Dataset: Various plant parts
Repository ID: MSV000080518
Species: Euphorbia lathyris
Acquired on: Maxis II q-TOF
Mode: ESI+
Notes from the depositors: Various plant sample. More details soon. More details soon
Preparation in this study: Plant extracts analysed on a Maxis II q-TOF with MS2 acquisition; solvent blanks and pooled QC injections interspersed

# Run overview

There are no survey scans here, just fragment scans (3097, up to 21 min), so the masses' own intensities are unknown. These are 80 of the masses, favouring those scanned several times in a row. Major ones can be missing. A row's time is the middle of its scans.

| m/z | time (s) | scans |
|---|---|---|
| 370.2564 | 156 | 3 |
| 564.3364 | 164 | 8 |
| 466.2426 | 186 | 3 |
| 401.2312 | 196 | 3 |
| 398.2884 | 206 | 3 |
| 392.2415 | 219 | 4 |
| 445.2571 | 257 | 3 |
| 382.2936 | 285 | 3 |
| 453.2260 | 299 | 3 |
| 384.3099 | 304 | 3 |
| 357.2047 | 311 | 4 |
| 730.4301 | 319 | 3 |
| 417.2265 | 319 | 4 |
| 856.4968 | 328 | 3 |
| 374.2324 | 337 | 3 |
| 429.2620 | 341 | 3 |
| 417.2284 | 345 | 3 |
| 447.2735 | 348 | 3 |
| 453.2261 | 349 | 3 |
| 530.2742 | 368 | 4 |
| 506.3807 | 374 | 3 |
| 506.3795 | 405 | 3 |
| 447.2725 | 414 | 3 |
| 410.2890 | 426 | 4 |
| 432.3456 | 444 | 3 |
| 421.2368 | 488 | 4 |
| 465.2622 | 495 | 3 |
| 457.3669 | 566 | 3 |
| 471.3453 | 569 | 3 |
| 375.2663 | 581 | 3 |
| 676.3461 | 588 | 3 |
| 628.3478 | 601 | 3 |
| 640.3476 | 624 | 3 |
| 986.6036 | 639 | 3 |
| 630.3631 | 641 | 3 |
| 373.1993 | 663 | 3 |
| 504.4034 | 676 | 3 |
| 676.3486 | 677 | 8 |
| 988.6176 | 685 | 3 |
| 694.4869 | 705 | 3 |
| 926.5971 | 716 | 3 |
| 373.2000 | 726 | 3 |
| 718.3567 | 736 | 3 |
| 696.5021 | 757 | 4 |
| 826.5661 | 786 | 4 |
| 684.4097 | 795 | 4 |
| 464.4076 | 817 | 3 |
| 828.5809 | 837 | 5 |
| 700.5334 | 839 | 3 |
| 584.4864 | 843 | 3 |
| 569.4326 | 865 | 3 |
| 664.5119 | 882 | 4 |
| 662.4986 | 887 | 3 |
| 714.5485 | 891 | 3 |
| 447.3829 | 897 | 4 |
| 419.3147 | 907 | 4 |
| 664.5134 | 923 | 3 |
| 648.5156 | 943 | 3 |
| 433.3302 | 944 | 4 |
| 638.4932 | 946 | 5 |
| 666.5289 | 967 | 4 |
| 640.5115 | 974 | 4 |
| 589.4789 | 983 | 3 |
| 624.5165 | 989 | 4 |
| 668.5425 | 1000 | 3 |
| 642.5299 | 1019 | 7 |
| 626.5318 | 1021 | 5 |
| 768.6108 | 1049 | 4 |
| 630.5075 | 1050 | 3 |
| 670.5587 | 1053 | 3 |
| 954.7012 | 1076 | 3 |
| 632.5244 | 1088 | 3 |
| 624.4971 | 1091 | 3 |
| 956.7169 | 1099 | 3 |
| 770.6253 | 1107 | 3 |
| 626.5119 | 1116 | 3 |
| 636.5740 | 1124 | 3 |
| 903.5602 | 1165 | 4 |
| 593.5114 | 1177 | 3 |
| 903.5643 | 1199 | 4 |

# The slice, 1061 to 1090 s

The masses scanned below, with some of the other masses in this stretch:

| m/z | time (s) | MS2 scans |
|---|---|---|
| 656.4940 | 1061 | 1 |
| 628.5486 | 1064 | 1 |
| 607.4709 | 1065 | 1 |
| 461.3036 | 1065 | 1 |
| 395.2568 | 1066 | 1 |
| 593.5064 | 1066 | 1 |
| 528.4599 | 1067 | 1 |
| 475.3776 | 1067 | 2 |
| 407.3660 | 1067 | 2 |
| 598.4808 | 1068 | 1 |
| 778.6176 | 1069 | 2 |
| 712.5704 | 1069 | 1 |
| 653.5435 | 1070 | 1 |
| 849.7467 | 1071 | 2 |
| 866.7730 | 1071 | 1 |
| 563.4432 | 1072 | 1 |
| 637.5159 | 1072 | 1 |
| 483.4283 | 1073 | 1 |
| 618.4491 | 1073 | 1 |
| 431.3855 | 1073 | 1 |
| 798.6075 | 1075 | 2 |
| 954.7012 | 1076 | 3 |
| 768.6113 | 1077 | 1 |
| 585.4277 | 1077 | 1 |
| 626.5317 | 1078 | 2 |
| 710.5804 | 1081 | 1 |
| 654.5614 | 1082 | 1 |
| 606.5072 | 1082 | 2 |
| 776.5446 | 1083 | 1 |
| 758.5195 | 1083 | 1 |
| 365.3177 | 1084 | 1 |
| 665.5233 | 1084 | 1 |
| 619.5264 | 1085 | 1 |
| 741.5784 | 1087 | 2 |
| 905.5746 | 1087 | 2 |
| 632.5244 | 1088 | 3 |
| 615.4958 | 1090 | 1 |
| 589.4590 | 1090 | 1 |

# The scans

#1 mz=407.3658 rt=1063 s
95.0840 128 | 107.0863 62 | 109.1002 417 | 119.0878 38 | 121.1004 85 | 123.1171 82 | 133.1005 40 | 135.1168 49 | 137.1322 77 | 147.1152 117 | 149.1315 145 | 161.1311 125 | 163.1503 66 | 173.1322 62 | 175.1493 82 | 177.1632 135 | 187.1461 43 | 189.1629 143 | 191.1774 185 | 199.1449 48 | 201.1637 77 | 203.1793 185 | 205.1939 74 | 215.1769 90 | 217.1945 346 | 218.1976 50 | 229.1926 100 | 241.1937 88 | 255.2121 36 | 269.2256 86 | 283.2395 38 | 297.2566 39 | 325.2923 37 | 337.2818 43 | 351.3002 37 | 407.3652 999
Ion formula C30H47+; adduct and structure open. Confidence 0.96.
Annotated peaks:
- 407.3652: C30H47+ precursor
- 297.2566: C22H33+
- 283.2395: C21H31+
- 269.2256: C20H29+
- 241.1937: C18H25+
- 229.1926: C17H25+
- 217.1945: C16H25+
- 215.1769: C16H23+
- 205.1939: C15H25+
- 203.1793: C15H23+
- 201.1637: C15H21+
- 191.1774: C14H23+
- 189.1629: C14H21+
- 187.1461: C14H19+
- 177.1632: C13H21+
- 173.1322: C13H17+
- 147.1152: C11H15+
- 137.1322: C10H17+
- 135.1168: C10H15+
- 123.1171: C9H15+
- 109.1002: C8H13+
- 95.0840: C7H11+
Chance of each structure for C30H50O2 [M+H-2H2O]+:
- Betulin, C=C(C)C1CCC2(CO)CCC3(C)C(CCC4C5(C)CCC(O)C(C)(C)C5CCC43C)C12 0.13
- none of these 0.87

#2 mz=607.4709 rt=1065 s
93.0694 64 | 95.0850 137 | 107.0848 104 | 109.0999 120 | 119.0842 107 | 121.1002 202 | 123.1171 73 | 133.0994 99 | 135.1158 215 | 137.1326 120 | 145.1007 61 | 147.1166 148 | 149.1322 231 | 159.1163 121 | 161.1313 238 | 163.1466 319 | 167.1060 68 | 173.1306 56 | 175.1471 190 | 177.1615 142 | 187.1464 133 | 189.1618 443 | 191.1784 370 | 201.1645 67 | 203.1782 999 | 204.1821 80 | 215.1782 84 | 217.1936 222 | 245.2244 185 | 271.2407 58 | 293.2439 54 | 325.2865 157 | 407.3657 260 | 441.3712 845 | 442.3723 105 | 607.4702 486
Ion formula C40H63O4+; adduct and structure open. Confidence 1.00. Likely class: Prenol lipids.
Annotated peaks:
- 607.4702: C40H63O4+ precursor
- 441.3712: C30H49O2+
- 407.3657: C30H47+
- 325.2865: C24H37+
- 293.2439: C19H33O2+
- 271.2407: C20H31+
- 245.2244: C18H29+
- 217.1936: C16H25+
- 215.1782: C16H23+
- 203.1782: C15H23+
- 191.1784: C14H23+
- 189.1618: C14H21+
- 187.1464: C14H19+
- 175.1471: C13H19+
- 173.1306: C13H17+
- 167.1060: C10H15O2+
- 163.1466: C12H19+
- 159.1163: C12H15+
- 147.1166: C11H15+
- 145.1007: C11H13+
- 137.1326: C10H17+
- 135.1158: C10H15+
- 123.1171: C9H15+
- 119.0842: C9H11+
- 109.0999: C8H13+
- 107.0848: C8H11+
- 95.0850: C7H11+
- 93.0694: C7H9+

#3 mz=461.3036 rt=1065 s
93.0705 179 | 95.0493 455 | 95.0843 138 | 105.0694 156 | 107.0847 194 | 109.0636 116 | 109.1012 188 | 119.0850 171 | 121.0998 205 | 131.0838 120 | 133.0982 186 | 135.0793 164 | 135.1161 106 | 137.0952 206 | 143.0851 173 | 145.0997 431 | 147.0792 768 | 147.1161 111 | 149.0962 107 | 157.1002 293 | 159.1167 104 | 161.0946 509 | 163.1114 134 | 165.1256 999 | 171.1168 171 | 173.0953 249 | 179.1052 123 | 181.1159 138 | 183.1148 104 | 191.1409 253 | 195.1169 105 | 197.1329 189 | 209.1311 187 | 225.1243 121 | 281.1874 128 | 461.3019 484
Ranked ion formulas (unconfirmed): C31H41O3+ 0.61. Top candidate: [M+H]+ of C31H40O3. Under C31H41O3+: assigned ions: 281.1874 C20H25O+, 209.1311 C16H17+, 195.1169 C15H15+, 191.1409 C13H19O+, 183.1148 C14H15+, 179.1052 C11H15O2+, 173.0953 C12H13O+, 171.1168 C13H15+, 165.1256 C11H17O+, 163.1114 C11H15O+, 161.0946 C11H13O+, 159.1167 C12H15+, 157.1002 C12H13+, 149.0962 C10H13O+, 147.1161 C11H15+, 147.0792 C10H11O+, 145.0997 C11H13+, 143.0851 C11H11+, 137.0952 C9H13O+, 135.1161 C10H15+, 135.0793 C9H11O+, 131.0838 C10H11+, 119.0850 C9H11+, 109.1012 C8H13+, 109.0636 C7H9O+, 107.0847 C8H11+, 105.0694 C8H9+, 95.0843 C7H11+, 95.0493 C6H7O+. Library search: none.

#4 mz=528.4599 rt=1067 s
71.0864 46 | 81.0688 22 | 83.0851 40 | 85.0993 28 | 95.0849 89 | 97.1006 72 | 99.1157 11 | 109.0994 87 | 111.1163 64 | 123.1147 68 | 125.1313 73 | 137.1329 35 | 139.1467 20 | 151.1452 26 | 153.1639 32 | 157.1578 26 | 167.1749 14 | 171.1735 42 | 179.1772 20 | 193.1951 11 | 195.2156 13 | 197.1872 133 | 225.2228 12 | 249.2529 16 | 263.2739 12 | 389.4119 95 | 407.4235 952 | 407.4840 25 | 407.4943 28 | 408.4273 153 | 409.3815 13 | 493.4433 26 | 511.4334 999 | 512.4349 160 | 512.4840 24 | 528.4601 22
Mass differences fit NH3 to 511.4334. By mass alone: 125.1313 C9H17+, 111.1163 C8H15+, 97.1006 C7H13+, 95.0849 C7H11+. No formula scored well. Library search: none.

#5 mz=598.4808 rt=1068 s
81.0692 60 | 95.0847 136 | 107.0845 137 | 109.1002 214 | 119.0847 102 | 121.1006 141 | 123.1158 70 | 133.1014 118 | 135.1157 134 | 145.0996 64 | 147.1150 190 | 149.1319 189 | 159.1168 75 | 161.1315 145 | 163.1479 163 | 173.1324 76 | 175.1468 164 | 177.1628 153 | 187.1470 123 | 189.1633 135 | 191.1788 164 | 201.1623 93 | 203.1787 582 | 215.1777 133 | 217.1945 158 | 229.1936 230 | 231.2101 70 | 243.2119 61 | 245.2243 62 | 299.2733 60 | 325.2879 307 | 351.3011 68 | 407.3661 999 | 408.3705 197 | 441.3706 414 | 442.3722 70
C38H64NO4+; most likely C38H60O4 as [M+NH4]+. No structure assigned. Confidence 0.92.
Annotated peaks:
- 441.3706: C30H49O2+
- 407.3661: C30H47+
- 351.3011: C26H39+
- 325.2879: C24H37+
- 299.2733: C22H35+
- 245.2243: C18H29+
- 231.2101: C17H27+
- 229.1936: C17H25+
- 217.1945: C16H25+
- 215.1777: C16H23+
- 203.1787: C15H23+
- 201.1623: C15H21+
- 191.1788: C14H23+
- 189.1633: C14H21+
- 187.1470: C14H19+
- 177.1628: C13H21+
- 175.1468: C13H19+
- 173.1324: C13H17+
- 163.1479: C12H19+
- 159.1168: C12H15+
- 147.1150: C11H15+
- 145.0996: C11H13+
- 135.1157: C10H15+
- 123.1158: C9H15+
- 119.0847: C9H11+
- 109.1002: C8H13+
- 107.0845: C8H11+
- 95.0847: C7H11+
- 81.0692: C6H9+

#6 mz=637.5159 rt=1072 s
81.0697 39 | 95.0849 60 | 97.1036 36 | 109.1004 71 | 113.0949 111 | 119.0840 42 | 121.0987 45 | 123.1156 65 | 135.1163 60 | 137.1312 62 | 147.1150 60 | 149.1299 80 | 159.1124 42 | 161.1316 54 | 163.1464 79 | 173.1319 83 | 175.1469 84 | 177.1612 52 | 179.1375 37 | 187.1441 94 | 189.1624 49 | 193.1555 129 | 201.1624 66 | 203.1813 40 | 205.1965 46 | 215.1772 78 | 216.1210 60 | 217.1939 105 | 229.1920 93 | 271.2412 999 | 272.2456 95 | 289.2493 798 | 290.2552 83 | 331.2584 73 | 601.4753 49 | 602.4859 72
By mass alone: 173.1319 C13H17+, 137.1312 C10H17+, 135.1163 C10H15+, 123.1156 C9H15+, 109.1004 C8H13+, 95.0849 C7H11+. No formula scored well. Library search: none.

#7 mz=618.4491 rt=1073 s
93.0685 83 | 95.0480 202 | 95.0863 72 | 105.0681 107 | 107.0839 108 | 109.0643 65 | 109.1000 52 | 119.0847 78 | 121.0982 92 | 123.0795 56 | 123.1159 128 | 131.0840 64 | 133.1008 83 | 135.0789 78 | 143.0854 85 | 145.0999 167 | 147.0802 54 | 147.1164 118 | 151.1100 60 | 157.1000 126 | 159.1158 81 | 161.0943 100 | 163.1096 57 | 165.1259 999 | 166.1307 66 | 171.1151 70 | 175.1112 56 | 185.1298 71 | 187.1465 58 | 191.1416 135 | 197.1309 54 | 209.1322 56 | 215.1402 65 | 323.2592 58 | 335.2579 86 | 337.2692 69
C40H60NO4+; most likely C40H56O4 as [M+NH4]+. No structure assigned. Confidence 0.78.
Annotated peaks:
- 335.2579: C21H35O3+
- 209.1322: C16H17+
- 197.1309: C15H17+
- 191.1416: C13H19O+
- 187.1465: C14H19+
- 175.1112: C12H15O+
- 171.1151: C13H15+
- 165.1259: C11H17O+
- 161.0943: C11H13O+
- 159.1158: C12H15+
- 157.1000: C12H13+
- 151.1100: C10H15O+
- 147.1164: C11H15+
- 147.0802: C10H11O+
- 145.0999: C11H13+
- 143.0854: C11H11+
- 135.0789: C9H11O+
- 131.0840: C10H11+
- 123.1159: C9H15+
- 123.0795: C8H11O+
- 119.0847: C9H11+
- 109.1000: C8H13+
- 109.0643: C7H9O+
- 107.0839: C8H11+
- 95.0480: C6H7O+
- 93.0685: C7H9+

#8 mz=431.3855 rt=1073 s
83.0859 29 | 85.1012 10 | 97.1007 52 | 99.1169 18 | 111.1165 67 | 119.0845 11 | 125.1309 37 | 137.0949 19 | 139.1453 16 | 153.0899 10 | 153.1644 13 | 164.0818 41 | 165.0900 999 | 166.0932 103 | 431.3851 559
Level 2: alpha-Tocopherol | C29H50O2 | [M+H]+ | Cc1c(C)c2c(c(C)c1O)CCC(C)(CCCC(C)CCCC(C)CCCC(C)C)O2 Chain, branch and double-bond positions are not determined.
Annotated peaks:
- 431.3851: C29H51O2+ precursor
- 165.0900: C10H13O2+
- 125.1309: C9H17+
- 111.1165: C8H15+
- 97.1007: C7H13+
- 83.0859: C6H11+

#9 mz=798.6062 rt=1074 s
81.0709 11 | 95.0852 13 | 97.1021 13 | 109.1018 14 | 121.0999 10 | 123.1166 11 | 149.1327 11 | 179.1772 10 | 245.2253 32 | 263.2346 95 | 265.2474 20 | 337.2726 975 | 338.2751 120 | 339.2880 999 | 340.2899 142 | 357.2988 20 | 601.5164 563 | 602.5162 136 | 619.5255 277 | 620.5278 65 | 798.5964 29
Level 3: MGDG 18:1_18:2 | C45H80O10 | [M+NH4]+.
Annotated peaks:
- 798.5964: C45H84NO10+ precursor
- 619.5255: C39H71O5+
- 601.5164: C39H69O4+
- 339.2880: C21H39O3+
- 337.2726: C21H37O3+
- 263.2346: C18H31O+

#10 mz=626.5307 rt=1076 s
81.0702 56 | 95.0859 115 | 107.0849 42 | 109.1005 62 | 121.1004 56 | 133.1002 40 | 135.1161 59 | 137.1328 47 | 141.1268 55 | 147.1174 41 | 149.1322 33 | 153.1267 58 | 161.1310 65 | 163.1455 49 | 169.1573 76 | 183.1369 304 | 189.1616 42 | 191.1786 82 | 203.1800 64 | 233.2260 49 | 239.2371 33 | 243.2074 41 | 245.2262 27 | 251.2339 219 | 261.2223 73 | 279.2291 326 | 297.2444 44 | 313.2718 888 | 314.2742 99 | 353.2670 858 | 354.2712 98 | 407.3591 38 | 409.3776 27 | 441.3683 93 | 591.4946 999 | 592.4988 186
Ion formula probably C37H72NO6+.
Annotated peaks:
- 591.4946: C37H67O5+
- 353.2670: C21H37O4+
- 313.2718: C19H37O3+
- 279.2291: C18H31O2+
- 251.2339: C17H31O+
- 233.2260: C17H29+
- 191.1786: C14H23+
- 189.1616: C14H21+
- 183.1369: C11H19O2+
- 169.1573: C11H21O+
- 153.1267: C10H17O+
- 141.1268: C9H17O+
- 137.1328: C10H17+
- 135.1161: C10H15+
- 109.1005: C8H13+
- 107.0849: C8H11+
- 95.0859: C7H11+
- 81.0702: C6H9+

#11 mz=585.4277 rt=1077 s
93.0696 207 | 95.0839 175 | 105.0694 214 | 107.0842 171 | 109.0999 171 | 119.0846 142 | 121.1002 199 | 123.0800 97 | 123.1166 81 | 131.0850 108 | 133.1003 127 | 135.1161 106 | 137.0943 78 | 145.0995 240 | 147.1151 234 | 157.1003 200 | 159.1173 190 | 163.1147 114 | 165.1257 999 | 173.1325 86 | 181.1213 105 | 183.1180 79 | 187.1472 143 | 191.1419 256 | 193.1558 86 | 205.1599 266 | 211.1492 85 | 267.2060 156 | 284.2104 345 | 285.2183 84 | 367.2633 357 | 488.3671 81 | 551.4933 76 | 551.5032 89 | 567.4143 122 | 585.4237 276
Ion formula probably C40H57O3+. Confidence 0.85. Likely class: Prenol lipids.
Annotated peaks:
- 585.4237: C40H57O3+ precursor
- 567.4143: C40H55O2+
- 367.2633: C25H35O2+
- 285.2183: C20H29O+
- 284.2104: C20H28O+•
- 191.1419: C13H19O+
- 187.1472: C14H19+
- 181.1213: C11H17O2+
- 173.1325: C13H17+
- 165.1257: C11H17O+
- 157.1003: C12H13+
- 147.1151: C11H15+
- 145.0995: C11H13+
- 137.0943: C9H13O+
- 135.1161: C10H15+
- 131.0850: C10H11+
- 123.1166: C9H15+
- 123.0800: C8H11O+
- 119.0846: C9H11+
- 109.0999: C8H13+
- 107.0842: C8H11+
- 105.0694: C8H9+
- 95.0839: C7H11+
- 93.0696: C7H9+

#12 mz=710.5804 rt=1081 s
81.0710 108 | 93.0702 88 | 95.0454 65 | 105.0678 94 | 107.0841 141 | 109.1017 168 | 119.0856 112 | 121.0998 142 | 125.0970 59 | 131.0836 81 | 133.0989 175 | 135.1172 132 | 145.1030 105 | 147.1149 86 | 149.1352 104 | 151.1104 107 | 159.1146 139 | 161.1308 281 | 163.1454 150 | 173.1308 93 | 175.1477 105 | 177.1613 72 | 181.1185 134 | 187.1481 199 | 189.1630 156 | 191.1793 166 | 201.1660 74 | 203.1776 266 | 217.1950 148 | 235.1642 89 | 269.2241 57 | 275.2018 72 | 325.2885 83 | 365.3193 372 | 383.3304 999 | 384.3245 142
By mass alone: 119.0856 C9H11+, 93.0702 C7H9+. No formula scored well. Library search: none.

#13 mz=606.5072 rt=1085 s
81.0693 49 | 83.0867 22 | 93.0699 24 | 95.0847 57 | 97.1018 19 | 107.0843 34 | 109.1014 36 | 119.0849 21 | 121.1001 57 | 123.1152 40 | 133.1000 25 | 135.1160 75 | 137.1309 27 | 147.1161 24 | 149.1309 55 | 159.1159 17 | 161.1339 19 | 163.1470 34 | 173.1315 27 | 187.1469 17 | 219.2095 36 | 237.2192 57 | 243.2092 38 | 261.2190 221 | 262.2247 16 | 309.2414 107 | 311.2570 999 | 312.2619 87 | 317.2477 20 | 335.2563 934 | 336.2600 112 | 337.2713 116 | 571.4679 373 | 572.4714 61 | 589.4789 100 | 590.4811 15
DG 16:1_18:3, C37H64O5, [M+NH4]+; diacylglycerol by its class-specific fragments.
Annotated peaks:
- 589.4789: C37H65O5+
- 571.4679: C37H63O4+
- 337.2713: C21H37O3+
- 335.2563: C21H35O3+
- 311.2570: C19H35O3+
- 309.2414: C19H33O3+
- 261.2190: C18H29O+
- 237.2192: C16H29O+
- 135.1160: C10H15+
- 123.1152: C9H15+
- 95.0847: C7H11+
- 81.0693: C6H9+

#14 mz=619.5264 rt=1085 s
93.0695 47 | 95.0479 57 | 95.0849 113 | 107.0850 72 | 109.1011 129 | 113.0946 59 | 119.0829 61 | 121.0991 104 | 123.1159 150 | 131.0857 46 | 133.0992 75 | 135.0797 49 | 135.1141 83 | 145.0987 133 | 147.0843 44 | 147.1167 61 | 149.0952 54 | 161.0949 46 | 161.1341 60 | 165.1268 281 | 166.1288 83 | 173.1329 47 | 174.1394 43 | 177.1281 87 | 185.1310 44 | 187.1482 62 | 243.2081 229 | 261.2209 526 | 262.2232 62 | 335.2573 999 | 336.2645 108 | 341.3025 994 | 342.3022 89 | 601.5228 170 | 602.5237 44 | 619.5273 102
C39H71O5+; most likely C39H70O5 as [M+H]+. No structure assigned. Confidence 0.94.
Annotated peaks:
- 619.5273: C39H71O5+ precursor
- 341.3025: C21H41O3+
- 336.2645: C21H36O3+•
- 335.2573: C21H35O3+
- 261.2209: C18H29O+
- 243.2081: C18H27+
- 187.1482: C14H19+
- 185.1310: C14H17+
- 165.1268: C11H17O+
- 161.0949: C11H13O+
- 149.0952: C10H13O+
- 147.1167: C11H15+
- 135.0797: C9H11O+
- 131.0857: C10H11+
- 123.1159: C9H15+
- 113.0946: C7H13O+
- 109.1011: C8H13+
- 107.0850: C8H11+
- 95.0849: C7H11+
- 95.0479: C6H7O+
- 93.0695: C7H9+

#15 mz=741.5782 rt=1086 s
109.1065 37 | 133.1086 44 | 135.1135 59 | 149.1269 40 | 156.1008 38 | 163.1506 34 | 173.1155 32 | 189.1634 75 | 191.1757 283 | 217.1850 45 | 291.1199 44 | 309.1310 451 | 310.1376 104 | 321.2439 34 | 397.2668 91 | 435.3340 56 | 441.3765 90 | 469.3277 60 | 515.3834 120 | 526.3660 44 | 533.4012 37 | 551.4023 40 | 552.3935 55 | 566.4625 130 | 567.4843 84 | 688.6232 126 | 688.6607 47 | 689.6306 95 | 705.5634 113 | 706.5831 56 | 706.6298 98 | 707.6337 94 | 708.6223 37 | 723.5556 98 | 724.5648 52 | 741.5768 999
No formula scored well. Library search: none.

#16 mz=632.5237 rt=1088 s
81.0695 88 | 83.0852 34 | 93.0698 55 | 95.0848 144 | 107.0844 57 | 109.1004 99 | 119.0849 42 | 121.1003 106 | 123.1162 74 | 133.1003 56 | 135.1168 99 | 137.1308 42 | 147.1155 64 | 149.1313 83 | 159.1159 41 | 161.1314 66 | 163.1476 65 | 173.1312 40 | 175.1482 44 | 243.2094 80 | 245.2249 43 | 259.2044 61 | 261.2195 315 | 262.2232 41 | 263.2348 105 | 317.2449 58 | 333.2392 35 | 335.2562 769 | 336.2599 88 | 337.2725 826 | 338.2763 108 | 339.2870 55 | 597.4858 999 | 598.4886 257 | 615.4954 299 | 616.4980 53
DG 18:2_18:3, C39H66O5, [M+NH4]+; diacylglycerol by its class-specific fragments. Chain lengths come from the fragments; sn-positions and double-bond positions are open.
Annotated peaks:
- 615.4954: C39H67O5+
- 597.4858: C39H65O4+
- 339.2870: C21H39O3+
- 337.2725: C21H37O3+
- 335.2562: C21H35O3+
- 317.2449: C21H33O2+
- 263.2348: C18H31O+
- 261.2195: C18H29O+
- 259.2044: C18H27O+
- 245.2249: C18H29+
- 243.2094: C18H27+
- 175.1482: C13H19+
- 173.1312: C13H17+
- 163.1476: C12H19+
- 159.1159: C12H15+
- 147.1155: C11H15+
- 137.1308: C10H17+
- 135.1168: C10H15+
- 123.1162: C9H15+
- 119.0849: C9H11+
- 109.1004: C8H13+
- 107.0844: C8H11+
- 95.0848: C7H11+
- 93.0698: C7H9+
- 81.0695: C6H9+

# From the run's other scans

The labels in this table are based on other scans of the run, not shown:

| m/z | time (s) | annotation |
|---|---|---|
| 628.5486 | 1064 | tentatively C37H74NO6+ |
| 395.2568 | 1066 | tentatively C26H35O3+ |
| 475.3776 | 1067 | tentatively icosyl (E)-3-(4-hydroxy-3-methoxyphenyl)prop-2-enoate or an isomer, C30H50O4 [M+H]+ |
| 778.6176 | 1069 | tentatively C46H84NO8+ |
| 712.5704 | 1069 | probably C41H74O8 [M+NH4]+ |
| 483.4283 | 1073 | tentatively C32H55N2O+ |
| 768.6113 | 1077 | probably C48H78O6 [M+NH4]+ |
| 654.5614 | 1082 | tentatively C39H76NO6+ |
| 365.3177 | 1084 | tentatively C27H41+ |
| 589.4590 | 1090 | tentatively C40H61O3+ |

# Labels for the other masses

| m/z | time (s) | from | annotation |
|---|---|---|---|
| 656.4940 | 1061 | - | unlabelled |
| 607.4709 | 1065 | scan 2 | C40H63O4+ |
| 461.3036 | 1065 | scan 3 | unlabelled |
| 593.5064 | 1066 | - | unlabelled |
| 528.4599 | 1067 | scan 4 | unlabelled |
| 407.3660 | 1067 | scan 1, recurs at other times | C30H47+ (perhaps background, or a peak's tail) |
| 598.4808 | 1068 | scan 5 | probably C38H60O4 [M+NH4]+ |
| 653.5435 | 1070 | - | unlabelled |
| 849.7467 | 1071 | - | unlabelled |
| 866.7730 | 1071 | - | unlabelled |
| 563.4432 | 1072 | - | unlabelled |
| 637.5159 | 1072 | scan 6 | unlabelled |
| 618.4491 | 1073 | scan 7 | probably C40H56O4 [M+NH4]+ |
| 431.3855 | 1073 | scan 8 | putatively alpha-Tocopherol or an isomer, C29H50O2 [M+H]+ |
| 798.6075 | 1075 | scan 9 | MGDG 18:1_18:2, C45H80O10 [M+NH4]+ |
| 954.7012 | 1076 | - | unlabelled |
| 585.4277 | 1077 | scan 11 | tentatively C40H57O3+ |
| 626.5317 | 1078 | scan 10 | tentatively C37H72NO6+ |
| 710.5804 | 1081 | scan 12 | unlabelled |
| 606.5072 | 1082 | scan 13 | DG 16:1_18:3, C37H64O5 [M+NH4]+ |
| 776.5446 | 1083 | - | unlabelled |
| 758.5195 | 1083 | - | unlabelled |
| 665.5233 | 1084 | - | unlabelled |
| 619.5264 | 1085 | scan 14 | probably C39H70O5 [M+H]+ |
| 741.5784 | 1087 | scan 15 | unlabelled |
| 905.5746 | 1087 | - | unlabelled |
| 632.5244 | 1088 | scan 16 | DG 18:2_18:3, C39H66O5 [M+NH4]+ |
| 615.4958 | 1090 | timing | probably [M+H]+ of the molecule that gives 632.5244 (DG 18:2_18:3) |

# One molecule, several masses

- At 1088 s, 2 masses probably come from one molecule, DG 18:2_18:3 (C39H66O5): 632.5244 [M+NH4]+ and 615.4958 [M+H]+.